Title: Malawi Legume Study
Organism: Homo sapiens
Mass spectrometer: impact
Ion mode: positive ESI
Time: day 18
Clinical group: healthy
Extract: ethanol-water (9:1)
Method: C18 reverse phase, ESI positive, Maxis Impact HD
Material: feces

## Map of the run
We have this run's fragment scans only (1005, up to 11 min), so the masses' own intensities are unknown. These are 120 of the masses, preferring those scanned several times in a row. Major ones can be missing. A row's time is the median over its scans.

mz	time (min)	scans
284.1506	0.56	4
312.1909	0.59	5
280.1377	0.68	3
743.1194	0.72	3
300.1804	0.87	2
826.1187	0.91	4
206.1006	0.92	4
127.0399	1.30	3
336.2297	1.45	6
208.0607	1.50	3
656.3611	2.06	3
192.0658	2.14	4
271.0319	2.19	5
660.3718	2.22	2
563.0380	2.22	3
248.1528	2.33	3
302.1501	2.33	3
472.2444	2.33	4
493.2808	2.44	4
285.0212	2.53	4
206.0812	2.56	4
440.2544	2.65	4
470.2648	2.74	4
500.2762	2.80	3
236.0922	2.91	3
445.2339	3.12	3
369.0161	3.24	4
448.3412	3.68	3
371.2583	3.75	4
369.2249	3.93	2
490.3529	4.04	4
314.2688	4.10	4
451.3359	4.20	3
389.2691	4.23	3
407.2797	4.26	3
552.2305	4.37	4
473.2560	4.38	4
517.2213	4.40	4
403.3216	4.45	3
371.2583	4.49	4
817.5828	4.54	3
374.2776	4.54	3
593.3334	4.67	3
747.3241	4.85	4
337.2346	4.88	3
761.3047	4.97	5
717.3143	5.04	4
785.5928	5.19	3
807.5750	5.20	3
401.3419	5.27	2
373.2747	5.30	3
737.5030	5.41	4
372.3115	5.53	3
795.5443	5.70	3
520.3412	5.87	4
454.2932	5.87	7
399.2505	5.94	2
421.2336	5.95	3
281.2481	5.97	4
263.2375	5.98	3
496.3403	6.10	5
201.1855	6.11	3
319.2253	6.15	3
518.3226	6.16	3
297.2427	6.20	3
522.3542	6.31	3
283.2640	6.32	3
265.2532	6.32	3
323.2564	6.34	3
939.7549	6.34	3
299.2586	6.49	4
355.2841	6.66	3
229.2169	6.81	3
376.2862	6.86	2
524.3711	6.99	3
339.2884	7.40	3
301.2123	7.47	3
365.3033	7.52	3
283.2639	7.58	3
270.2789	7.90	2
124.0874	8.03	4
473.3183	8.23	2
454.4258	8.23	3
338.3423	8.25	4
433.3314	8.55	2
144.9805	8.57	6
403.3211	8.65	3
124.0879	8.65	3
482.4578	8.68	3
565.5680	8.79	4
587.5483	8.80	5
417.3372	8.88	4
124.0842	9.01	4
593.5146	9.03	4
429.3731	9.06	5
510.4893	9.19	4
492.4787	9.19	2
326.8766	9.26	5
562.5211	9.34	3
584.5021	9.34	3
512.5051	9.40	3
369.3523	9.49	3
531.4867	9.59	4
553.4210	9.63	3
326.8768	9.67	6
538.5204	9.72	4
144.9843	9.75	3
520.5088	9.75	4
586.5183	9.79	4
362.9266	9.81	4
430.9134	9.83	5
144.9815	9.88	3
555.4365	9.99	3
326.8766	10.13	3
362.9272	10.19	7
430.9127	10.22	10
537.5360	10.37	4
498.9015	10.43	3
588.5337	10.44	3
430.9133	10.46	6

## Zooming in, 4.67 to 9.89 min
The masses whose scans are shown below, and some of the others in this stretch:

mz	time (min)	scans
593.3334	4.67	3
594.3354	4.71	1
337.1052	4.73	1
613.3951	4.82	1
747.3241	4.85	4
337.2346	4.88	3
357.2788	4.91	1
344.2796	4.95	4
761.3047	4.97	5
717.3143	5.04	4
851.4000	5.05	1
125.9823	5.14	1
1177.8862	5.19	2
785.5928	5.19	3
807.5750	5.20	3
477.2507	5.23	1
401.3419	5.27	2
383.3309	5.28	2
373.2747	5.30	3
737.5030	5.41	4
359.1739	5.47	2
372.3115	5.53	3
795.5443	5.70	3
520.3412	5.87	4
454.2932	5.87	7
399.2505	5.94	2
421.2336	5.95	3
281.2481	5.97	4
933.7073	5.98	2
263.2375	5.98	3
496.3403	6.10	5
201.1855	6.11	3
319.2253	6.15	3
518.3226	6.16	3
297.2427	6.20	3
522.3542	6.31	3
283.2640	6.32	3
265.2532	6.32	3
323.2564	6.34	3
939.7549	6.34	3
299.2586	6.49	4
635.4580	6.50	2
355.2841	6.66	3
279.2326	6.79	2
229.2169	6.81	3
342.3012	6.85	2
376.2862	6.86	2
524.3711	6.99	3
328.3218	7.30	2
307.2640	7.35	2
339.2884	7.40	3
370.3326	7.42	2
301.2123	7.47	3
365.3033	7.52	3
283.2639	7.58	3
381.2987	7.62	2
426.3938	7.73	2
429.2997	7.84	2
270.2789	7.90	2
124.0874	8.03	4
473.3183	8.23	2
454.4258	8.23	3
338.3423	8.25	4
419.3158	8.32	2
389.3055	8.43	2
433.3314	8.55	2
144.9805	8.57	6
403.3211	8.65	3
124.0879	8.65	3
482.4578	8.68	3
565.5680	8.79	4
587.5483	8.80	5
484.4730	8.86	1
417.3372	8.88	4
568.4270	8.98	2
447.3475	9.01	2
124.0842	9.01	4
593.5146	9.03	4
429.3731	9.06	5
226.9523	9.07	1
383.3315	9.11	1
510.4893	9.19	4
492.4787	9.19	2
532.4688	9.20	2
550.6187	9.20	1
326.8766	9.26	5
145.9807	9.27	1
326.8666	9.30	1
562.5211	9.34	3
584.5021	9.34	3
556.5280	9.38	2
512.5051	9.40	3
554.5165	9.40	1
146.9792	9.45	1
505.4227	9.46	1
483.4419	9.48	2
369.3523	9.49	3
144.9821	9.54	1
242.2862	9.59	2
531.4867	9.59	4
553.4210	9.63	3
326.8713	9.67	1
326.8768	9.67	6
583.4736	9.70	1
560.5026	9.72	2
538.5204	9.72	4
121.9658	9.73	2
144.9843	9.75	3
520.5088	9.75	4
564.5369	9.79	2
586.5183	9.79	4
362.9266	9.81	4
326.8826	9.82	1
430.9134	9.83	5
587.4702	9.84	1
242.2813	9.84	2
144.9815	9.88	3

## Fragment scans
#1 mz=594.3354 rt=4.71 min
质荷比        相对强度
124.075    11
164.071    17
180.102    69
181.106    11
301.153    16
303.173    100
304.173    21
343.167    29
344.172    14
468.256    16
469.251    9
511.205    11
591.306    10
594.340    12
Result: Ion C33H45N4O6+, likely [M+H]+ of C33H44N4O6; structure open. The selected precursor is its M+1 isotope peak.

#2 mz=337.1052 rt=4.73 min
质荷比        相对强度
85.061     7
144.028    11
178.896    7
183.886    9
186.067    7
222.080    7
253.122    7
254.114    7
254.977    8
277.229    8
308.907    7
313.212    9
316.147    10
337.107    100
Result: Ion formula probably C18H18NaO5+. Another ion of the same compound would help confirm this.

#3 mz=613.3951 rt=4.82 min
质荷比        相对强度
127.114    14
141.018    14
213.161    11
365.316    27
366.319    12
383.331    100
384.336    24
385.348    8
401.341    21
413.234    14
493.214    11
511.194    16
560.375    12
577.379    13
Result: Ion C33H57O10+, likely [M+H]+ of C33H56O10; structure open.

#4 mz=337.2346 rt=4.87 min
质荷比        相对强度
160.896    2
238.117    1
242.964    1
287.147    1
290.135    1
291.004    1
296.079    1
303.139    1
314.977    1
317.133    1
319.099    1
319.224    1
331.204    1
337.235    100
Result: Ion formula probably C20H33O4+. This scan alone may not settle the call.

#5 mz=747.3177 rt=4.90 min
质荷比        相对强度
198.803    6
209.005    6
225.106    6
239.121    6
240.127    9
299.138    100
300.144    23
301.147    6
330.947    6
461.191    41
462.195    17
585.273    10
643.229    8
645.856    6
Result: Ion formula probably C39H47N4O11+. This scan alone may not settle the call.
Peak assignments:
- 209.005: C4H5N2O8+
- 299.138: C17H19N2O3+
- 643.229: C35H35N2O10+
Candidates for C39H46N4O11 [M+H]+, with the chance of each:
- C=CC1=C(C)C(=Cc2[nH]c(Cc3[nH]c(C=C4NC(=O)C(C)=C4C=C)c(C)c3CCC(=O)OCC3OC(O)C(O)C(O)C3O)c(CCC(=O)O)c2C)NC1=O 25%
- C=CC1=C(C)C(=Cc2[nH]c(Cc3[nH]c(C=C4NC(=O)C(C)=C4C=C)c(C)c3CCC(=O)O)c(CCC(=O)OC3OC(CO)C(O)C(O)C3O)c2C)NC1=O 5%
- other 70%

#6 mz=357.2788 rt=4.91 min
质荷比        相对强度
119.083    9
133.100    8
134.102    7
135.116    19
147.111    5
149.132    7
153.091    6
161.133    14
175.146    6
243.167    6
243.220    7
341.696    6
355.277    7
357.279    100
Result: Ion formula probably C24H37O2+.

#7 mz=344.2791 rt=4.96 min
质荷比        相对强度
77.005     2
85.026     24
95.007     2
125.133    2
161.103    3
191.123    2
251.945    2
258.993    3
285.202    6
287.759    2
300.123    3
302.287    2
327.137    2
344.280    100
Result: The ion is C19H38NO4+.

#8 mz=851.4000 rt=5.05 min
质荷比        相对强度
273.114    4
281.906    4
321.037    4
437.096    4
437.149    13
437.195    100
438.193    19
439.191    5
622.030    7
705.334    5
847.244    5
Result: Ion formula probably C48H60NaO12+. This scan alone may not settle the call.
Peak assignments:
- 273.114: C16H17O4+
- 437.149: C30H22NaO2+
- 705.334: C42H50NaO8+

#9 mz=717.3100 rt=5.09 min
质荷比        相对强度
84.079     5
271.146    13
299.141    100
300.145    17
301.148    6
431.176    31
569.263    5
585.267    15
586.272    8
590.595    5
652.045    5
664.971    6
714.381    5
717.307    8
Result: Ion formula probably C38H45N4O10+. This scan alone may not settle the call.
Peak assignments:
- 84.079: C5H10N+
- 271.146: C21H19+
- 717.307: C38H45N4O10+ precursor
Candidates for C38H44N4O10 [M+H]+, with the chance of each:
- C=CC1=C(C)C(=Cc2[nH]c(Cc3[nH]c(C=C4NC(=O)C(C)=C4C=C)c(C)c3CCC(=O)O)c(CCC(=O)OC3OCC(O)C(O)C3O)c2C)NC1=O 25%
- other 75%

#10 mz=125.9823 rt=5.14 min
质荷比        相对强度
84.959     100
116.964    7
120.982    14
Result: Reads as calcium adduct ion (CaC3H4NO2+).

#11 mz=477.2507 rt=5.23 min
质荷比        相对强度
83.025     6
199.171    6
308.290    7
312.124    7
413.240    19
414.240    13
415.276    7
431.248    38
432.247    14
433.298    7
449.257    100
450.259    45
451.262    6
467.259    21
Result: Mass differences fit CO to 449.257. Small ions: 83.025 C3H3N2O+.

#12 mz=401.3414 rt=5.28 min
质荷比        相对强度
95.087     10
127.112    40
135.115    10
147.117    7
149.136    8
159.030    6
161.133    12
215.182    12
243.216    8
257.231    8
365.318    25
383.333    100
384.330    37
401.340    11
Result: Tentatively 24-oxocholesterol (LMST01010133), CC(C)C(=O)CCC(C)C1CCC2C3CC=C4CC(O)CCC4(C)C3CCC12C or a related isomer (C27H44O2, [M+H]+). Class: Steroids and steroid derivatives.
Peak assignments:
- 95.087: C7H11+
- 127.112: C8H15O+
- 135.115: C10H15+
- 147.117: C11H15+
- 161.133: C12H17+
- 365.318: C27H41+
- 383.333: C27H43O+
- 401.340: C27H45O2+ precursor
Candidates for C27H44O2 [M+H]+, with the chance of each:
- 24-oxocholesterol (LMST01010133), CC(C)C(=O)CCC(C)C1CCC2C3CC=C4CC(O)CCC4(C)C3CCC12C 26%
- other 74%

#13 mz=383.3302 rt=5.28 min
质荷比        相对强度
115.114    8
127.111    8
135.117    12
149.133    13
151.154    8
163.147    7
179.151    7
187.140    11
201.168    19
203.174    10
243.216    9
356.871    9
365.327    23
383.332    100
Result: The ion is C27H43O+. This scan alone may not settle the call.

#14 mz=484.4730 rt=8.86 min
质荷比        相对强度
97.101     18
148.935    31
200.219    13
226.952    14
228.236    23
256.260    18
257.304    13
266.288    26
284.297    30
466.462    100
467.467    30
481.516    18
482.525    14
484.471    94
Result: Probably Cer 30:0;O2, C30H61NO3, as [M+H]+.

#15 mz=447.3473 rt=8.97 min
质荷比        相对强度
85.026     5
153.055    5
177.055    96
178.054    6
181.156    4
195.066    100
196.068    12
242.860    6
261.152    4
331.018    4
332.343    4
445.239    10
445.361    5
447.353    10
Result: Ion formula probably C28H47O4+.
Peak assignments:
- 153.055: C8H9O3+
- 177.055: C10H9O3+
- 195.066: C10H11O4+
Candidates for C28H46O4 [M+H]+, with the chance of each:
- octadecyl (E)-3-(4-hydroxy-3-methoxyphenyl)prop-2-enoate, CCCCCCCCCCCCCCCCCCOC(=O)C=Cc1ccc(O)c(OC)c1 21%
- COc1cc(C=CC(=O)OCCCCCCCCCCCCCCCC(C)C)ccc1O 20%
- octadecyl (E)-3-(3-hydroxy-4-methoxyphenyl)prop-2-enoate, CCCCCCCCCCCCCCCCCCOC(=O)C=Cc1ccc(OC)c(O)c1 7%
- CCCCC(OC(=O)c1cc(C)c(C)cc1C(=O)OC(CCCC)C(C)(C)C)C(C)(C)C 4%
- other 48%

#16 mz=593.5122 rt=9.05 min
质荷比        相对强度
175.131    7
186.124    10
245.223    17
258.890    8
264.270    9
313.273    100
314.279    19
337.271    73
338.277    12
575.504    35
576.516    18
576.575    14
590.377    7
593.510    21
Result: Ion C37H69O5+, likely [M+H]+ of C37H68O5; structure open. Class: Glycerolipids.
Peak assignments:
- 175.131: C9H19O3+
- 313.273: C19H37O3+
- 337.271: C21H37O3+
- 575.504: C37H67O4+
- 593.510: C37H69O5+ precursor

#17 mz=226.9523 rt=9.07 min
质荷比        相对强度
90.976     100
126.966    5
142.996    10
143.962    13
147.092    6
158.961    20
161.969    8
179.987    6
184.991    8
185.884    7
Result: Reads as salt cluster ion.

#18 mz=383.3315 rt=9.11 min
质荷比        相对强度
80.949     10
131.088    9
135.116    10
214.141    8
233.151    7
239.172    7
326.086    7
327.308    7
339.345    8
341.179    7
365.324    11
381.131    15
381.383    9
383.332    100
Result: Ion formula probably C27H43O+. This scan alone may not settle the call.

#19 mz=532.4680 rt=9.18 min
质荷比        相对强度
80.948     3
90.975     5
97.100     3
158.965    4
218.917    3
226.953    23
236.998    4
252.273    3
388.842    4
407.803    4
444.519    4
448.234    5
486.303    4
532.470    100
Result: The ion is C32H63NNaO3+. Another ion of the same compound would help confirm this.

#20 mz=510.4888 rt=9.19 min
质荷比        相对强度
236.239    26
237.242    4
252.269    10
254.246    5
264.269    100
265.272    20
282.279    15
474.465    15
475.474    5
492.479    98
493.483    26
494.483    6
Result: Level 3: Cer 18:1;O2/14:0 | C32H63NO3 | [M+H]+. Double-bond positions are not determined.
Peak assignments:
- 236.239: C16H30N+
- 252.269: C17H34N+
- 254.246: C16H32NO+
- 264.269: C18H34N+
- 282.279: C18H36NO+
- 474.465: C32H60NO+
- 492.479: C32H62NO2+

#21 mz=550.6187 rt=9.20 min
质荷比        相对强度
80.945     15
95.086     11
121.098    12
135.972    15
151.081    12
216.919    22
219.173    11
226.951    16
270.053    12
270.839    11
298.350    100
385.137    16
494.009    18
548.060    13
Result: Small ions: 95.086 C7H11+.

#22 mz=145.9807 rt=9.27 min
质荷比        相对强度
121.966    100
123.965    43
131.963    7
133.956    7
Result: Reads as inorganic or metal-containing ion.

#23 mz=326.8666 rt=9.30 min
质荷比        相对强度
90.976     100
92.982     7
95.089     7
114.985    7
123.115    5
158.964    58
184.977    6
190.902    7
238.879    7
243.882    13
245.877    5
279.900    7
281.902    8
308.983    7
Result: Reads as inorganic or metal-containing ion.

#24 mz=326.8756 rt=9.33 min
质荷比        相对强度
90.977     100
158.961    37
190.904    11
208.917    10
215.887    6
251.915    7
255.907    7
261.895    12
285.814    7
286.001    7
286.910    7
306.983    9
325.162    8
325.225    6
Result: Reads as salt cluster ion (C2H4O4Cl2F3Na3K+). This scan alone may not settle the call.

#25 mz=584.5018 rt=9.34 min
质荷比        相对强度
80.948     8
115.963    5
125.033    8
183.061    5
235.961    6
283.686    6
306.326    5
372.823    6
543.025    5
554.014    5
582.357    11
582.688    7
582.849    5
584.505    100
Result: The ion is C36H67NNaO3+. Another ion of the same compound would help confirm this.

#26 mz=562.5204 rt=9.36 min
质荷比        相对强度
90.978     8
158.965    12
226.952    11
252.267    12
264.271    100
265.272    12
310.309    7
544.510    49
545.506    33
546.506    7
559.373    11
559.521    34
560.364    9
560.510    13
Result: The ion is C36H68NO3+. This scan alone may not settle the call.

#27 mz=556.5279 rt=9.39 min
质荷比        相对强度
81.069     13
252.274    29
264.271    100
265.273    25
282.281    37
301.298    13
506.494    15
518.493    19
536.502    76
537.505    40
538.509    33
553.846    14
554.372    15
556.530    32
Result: The ion is C34H70NO4+. This scan alone may not settle the call.

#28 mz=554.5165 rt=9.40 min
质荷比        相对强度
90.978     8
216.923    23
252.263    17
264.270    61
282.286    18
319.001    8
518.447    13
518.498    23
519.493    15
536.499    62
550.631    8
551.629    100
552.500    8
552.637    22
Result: The ion is C34H68NO4+. Much of the strong signal is not assigned to this ion.

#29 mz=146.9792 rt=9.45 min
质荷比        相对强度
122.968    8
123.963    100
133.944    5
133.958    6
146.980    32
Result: Reads as inorganic or metal-containing ion.

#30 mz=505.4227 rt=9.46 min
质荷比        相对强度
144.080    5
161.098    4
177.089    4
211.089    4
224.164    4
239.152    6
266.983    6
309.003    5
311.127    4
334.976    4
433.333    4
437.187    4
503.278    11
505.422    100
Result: Ion formula probably C30H58NaO4+. Another ion of the same compound would help confirm this.

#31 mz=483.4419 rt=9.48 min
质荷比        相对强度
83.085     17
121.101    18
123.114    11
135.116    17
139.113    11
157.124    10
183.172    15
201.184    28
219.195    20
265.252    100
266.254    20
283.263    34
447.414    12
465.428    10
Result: Tentatively 12-dodecanoyloxyoctadecanoic acid, CCCCCCCCCCCC(=O)OC(CCCCCC)CCCCCCCCCCC(=O)O or a related isomer (C30H58O4, [M+H]+). Class: Fatty Acyls.
Peak assignments:
- 83.085: C6H11+
- 121.101: C9H13+
- 135.116: C10H15+
- 201.184: C12H25O2+
- 219.195: C12H27O3+
- 265.252: C18H33O+
- 283.263: C18H35O2+
- 465.428: C30H57O3+
Candidates for C30H58O4 [M+H]+, with the chance of each:
- FAHFA 30:0, CCCCCCCCCCCC(=O)OC(CCCCCCCCC)CCCCCCCC(=O)O 10%
- 12-dodecanoyloxyoctadecanoic acid, CCCCCCCCCCCC(=O)OC(CCCCCC)CCCCCCCCCCC(=O)O 10%
- 10-dodecanoyloxyoctadecanoic acid, CCCCCCCCCCCC(=O)OC(CCCCCCCC)CCCCCCCCC(=O)O 4%
- other 76%

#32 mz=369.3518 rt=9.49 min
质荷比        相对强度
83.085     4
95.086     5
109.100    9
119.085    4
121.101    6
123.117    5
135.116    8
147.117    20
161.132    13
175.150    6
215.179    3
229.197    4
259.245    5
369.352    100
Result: Ion C27H45+, likely [M+H-2H2O]+ of C27H48O2; structure open. Class: Steroids and steroid derivatives.
Peak assignments:
- 83.085: C6H11+
- 95.086: C7H11+
- 119.085: C9H11+
- 121.101: C9H13+
- 123.117: C9H15+
- 135.116: C10H15+
- 147.117: C11H15+
- 161.132: C12H17+
- 215.179: C16H23+
- 369.352: C27H45+ precursor
Candidates for C27H48O2 [M+H-2H2O]+, with the chance of each:
- 5-beta-cholestan-3-beta,6-beta-diol, CC(C)CCCC(C)C1CCC2C3CC(O)C4CC(O)CCC4(C)C3CCC12C 13%
- CC(C)CCCC(C)C1CCC2C3CCC4CC(O)CC(O)C4(C)C3CCC12C 6%
- 5beta-cholestane-3alpha,7alpha-diol, CC(C)CCCC(C)C1CCC2C3C(O)CC4CC(O)CCC4(C)C3CCC12C 5%
- 5alpha-Hydroxycholesterol, CC(C)CCCC(C)C1CCC2C3CCC4(O)CC(O)CCC4(C)C3CCC12C 5%
- other 71%

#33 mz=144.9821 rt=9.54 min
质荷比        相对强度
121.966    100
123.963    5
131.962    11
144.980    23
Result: Reads as inorganic or metal-containing ion.

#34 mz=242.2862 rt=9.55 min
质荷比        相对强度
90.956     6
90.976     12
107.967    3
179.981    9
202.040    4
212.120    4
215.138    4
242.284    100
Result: Ion formula probably C16H36N+. This scan alone may not settle the call.

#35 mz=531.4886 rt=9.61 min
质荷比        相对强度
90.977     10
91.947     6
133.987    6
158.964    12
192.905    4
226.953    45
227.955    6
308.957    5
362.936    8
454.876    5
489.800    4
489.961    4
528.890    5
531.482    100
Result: The ion is C32H64N2NaO2+. Another ion of the same compound would help confirm this.

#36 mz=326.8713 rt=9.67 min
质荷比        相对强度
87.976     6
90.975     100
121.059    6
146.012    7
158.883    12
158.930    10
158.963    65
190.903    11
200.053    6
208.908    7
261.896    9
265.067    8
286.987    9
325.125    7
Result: Reads as inorganic or metal-containing ion.

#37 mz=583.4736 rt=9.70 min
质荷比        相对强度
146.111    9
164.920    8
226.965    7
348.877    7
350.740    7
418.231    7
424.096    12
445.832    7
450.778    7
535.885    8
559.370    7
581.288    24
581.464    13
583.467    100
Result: Ion formula probably C36H64NaO4+. Another ion of the same compound would help confirm this.

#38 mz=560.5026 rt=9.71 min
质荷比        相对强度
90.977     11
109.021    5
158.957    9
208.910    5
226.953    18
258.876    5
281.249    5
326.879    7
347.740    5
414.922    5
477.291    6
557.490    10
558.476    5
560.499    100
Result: Ion formula probably C36H66NO3+. This scan alone may not settle the call.

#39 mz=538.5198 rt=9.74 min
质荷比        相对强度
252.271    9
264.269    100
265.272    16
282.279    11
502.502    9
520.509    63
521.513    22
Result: Level 3: Cer 18:1;O2/16:0 | C34H67NO3 | [M+H]+.
Peak assignments:
- 264.269: C18H34N+
- 282.279: C18H36NO+
- 502.502: C34H64NO+
- 520.509: C34H66NO2+

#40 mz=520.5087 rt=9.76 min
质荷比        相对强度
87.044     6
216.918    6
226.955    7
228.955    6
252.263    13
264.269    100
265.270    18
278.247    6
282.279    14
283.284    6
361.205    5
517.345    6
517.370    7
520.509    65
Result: Appears at about the same time as scan 39, and together they fit one molecule, C34H67NO3, as [M+H]+ there and [M+H-H2O]+ here. So this ion is probably C34H66NO2+.
Peak assignments:
- 87.044: C4H7O2+
- 264.269: C18H34N+
- 278.247: C18H32NO+
- 282.279: C18H36NO+
- 520.509: C34H66NO2+ precursor

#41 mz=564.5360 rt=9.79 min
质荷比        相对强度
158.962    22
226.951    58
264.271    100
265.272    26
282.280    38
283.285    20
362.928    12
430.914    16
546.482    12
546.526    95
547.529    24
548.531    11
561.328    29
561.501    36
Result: Fragments are those of a ceramide. Mass fits Cer 18:1;O2/18:1, C36H69NO3, as [M+H]+. Double-bond positions are not determined.
Peak assignments:
- 282.280: C18H36NO+
- 546.526: C36H68NO2+

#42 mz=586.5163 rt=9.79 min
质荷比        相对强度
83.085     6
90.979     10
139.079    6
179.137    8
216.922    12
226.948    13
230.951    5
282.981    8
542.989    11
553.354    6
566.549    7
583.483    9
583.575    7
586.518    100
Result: Comes out with scan 41, and the two masses fit one molecule, C36H69NO3, as [M+H]+ there and [M+Na]+ here. The ion is then C36H69NNaO3+.

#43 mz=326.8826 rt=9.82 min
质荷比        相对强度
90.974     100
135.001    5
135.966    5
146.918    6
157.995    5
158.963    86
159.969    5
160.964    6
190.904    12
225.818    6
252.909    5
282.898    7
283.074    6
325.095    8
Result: Reads as inorganic or metal-containing ion. This scan alone may not settle the call.

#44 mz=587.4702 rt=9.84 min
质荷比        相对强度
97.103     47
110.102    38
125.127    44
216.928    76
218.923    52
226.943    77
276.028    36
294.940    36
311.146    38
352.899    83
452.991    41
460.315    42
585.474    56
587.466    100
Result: Ion formula probably C37H63O5+. This scan alone may not settle the call.

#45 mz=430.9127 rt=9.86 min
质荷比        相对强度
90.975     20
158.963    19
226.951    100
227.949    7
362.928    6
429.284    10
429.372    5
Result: Reads as salt cluster ion.

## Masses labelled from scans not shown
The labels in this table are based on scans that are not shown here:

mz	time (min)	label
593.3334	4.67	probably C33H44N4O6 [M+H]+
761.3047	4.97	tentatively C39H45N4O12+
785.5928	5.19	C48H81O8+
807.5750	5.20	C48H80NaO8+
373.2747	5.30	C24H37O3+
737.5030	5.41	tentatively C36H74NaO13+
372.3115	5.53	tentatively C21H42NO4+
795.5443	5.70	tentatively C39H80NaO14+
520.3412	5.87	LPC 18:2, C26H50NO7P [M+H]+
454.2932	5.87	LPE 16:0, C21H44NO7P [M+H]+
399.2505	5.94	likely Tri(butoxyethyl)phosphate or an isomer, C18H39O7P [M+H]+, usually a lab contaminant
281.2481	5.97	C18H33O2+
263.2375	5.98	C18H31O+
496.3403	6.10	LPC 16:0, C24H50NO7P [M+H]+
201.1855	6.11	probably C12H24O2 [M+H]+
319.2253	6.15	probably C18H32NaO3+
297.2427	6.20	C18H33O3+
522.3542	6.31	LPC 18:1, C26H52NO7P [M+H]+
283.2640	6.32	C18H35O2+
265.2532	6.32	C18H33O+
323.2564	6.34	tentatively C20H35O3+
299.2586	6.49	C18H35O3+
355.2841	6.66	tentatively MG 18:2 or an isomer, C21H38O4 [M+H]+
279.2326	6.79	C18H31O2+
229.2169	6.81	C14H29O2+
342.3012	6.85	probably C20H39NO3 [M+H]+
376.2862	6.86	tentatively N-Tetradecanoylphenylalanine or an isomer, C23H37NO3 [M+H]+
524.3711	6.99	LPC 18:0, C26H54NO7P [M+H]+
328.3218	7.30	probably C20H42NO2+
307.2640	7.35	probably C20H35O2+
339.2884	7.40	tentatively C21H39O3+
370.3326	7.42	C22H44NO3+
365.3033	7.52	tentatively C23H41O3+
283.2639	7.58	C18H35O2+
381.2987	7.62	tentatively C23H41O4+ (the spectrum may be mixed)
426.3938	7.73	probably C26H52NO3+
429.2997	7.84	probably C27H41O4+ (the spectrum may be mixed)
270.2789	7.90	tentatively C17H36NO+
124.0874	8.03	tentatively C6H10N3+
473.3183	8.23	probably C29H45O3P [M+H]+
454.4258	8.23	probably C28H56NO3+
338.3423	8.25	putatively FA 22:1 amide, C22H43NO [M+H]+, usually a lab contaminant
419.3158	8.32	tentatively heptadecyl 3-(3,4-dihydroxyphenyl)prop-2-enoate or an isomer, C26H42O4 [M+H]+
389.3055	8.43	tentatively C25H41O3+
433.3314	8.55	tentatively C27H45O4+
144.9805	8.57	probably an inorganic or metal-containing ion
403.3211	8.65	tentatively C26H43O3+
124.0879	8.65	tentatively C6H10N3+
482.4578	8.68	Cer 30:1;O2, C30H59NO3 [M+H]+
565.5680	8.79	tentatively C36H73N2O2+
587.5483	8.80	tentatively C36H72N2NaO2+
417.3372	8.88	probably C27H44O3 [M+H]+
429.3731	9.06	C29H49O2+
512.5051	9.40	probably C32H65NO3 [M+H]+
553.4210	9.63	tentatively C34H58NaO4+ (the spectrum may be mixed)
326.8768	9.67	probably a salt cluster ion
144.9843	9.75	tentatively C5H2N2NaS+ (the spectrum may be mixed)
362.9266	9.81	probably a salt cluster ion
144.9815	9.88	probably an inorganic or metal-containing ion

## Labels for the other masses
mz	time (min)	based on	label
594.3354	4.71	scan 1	perhaps an isotope peak of C33H45N4O6+
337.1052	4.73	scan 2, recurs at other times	tentatively C18H18NaO5+ (perhaps background, or a peak's tail)
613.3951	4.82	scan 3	probably C33H56O10 [M+H]+
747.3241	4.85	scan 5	tentatively C39H47N4O11+
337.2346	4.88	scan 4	tentatively C20H33O4+
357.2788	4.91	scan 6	tentatively C24H37O2+
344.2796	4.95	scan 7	probably C19H38NO4+
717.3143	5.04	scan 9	tentatively C38H45N4O10+
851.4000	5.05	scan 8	tentatively C48H60NaO12+
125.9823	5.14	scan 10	probably a calcium adduct ion
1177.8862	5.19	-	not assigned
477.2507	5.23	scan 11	not assigned
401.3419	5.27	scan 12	tentatively 24-oxocholesterol (LMST01010133) or an isomer, C27H44O2 [M+H]+
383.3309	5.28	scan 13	probably C27H43O+
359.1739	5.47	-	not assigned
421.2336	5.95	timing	probably [M+Na]+ of the molecule that gives 399.2505 (likely Tri(butoxyethyl)phosphate or an isomer), usually a lab contaminant
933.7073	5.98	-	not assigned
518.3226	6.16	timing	probably [M+Na]+ of the molecule that gives 496.3403 (LPC 16:0)
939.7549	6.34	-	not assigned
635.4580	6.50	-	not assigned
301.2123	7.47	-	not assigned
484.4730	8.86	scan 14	likely Cer 30:0;O2, C30H61NO3 [M+H]+
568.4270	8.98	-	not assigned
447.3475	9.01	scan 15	tentatively C28H47O4+
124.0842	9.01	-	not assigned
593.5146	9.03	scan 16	probably C37H68O5 [M+H]+
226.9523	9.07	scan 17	probably a salt cluster ion
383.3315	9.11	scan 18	tentatively C27H43O+
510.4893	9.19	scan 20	Cer 18:1;O2/14:0, C32H63NO3 [M+H]+
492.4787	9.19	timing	probably [M+H-H2O]+ of the molecule that gives 510.4893 (Cer 18:1;O2/14:0)
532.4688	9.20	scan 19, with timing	probably [M+Na]+ of the molecule that gives 510.4893 (Cer 18:1;O2/14:0)
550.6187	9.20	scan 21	not assigned
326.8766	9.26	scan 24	probably a salt cluster ion
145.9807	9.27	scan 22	probably an inorganic or metal-containing ion
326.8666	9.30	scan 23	probably an inorganic or metal-containing ion
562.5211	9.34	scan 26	probably C36H68NO3+
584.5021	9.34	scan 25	probably C36H67NNaO3+
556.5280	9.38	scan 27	probably C34H70NO4+
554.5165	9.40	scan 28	probably C34H68NO4+ (the spectrum may be mixed)
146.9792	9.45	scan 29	probably an inorganic or metal-containing ion
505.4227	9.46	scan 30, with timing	probably [M+Na]+ of the molecule that gives 483.4419 (tentatively 12-dodecanoyloxyoctadecanoic acid or an isomer)
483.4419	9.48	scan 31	tentatively 12-dodecanoyloxyoctadecanoic acid or an isomer, C30H58O4 [M+H]+
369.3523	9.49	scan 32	probably C27H48O2 [M+H-2H2O]+
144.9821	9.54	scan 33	probably an inorganic or metal-containing ion
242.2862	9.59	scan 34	tentatively C16H36N+
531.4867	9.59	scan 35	probably C32H64N2NaO2+
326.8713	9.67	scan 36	probably an inorganic or metal-containing ion
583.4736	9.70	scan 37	tentatively C36H64NaO4+
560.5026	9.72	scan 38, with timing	tentatively C36H66NO3+, though it may just be [M+Na]+ of the molecule that gives 538.5204 (Cer 18:1;O2/16:0)
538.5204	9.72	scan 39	Cer 18:1;O2/16:0, C34H67NO3 [M+H]+
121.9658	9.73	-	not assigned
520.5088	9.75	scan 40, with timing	probably [M+H-H2O]+ of the molecule that gives 538.5204 (Cer 18:1;O2/16:0)
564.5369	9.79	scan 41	Cer 18:1;O2/18:1, C36H69NO3 [M+H]+
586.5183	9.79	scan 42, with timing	probably [M+Na]+ of the molecule that gives 564.5369 (Cer 18:1;O2/18:1)
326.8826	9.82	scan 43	probably an inorganic or metal-containing ion
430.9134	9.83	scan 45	probably a salt cluster ion
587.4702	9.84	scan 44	tentatively C37H63O5+
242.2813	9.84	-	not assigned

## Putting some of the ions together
- At 5.94 min, 2 masses probably come from one molecule, likely Tri(butoxyethyl)phosphate or an isomer (C18H39O7P), usually a lab contaminant: 399.2505 [M+H]+ and 421.2336 [M+Na]+.
- At 6.10 min, 2 masses probably come from one molecule, LPC 16:0 (C24H50NO7P): 496.3403 [M+H]+ and 518.3226 [M+Na]+.
- At 9.19 min, 3 masses probably come from one molecule, Cer 18:1;O2/14:0 (C32H63NO3): 510.4893 [M+H]+, 532.4688 [M+Na]+ and 492.4787 [M+H-H2O]+.
- At 9.48 min, 2 masses probably come from one molecule, tentatively 12-dodecanoyloxyoctadecanoic acid or an isomer (C30H58O4): 483.4419 [M+H]+ and 505.4227 [M+Na]+.
- At 9.72 min, 2 masses probably come from one molecule, Cer 18:1;O2/16:0 (C34H67NO3): 538.5204 [M+H]+ and 520.5088 [M+H-H2O]+.
- At 9.79 min, 2 masses probably come from one molecule, Cer 18:1;O2/18:1 (C36H69NO3): 564.5369 [M+H]+ and 586.5183 [M+Na]+.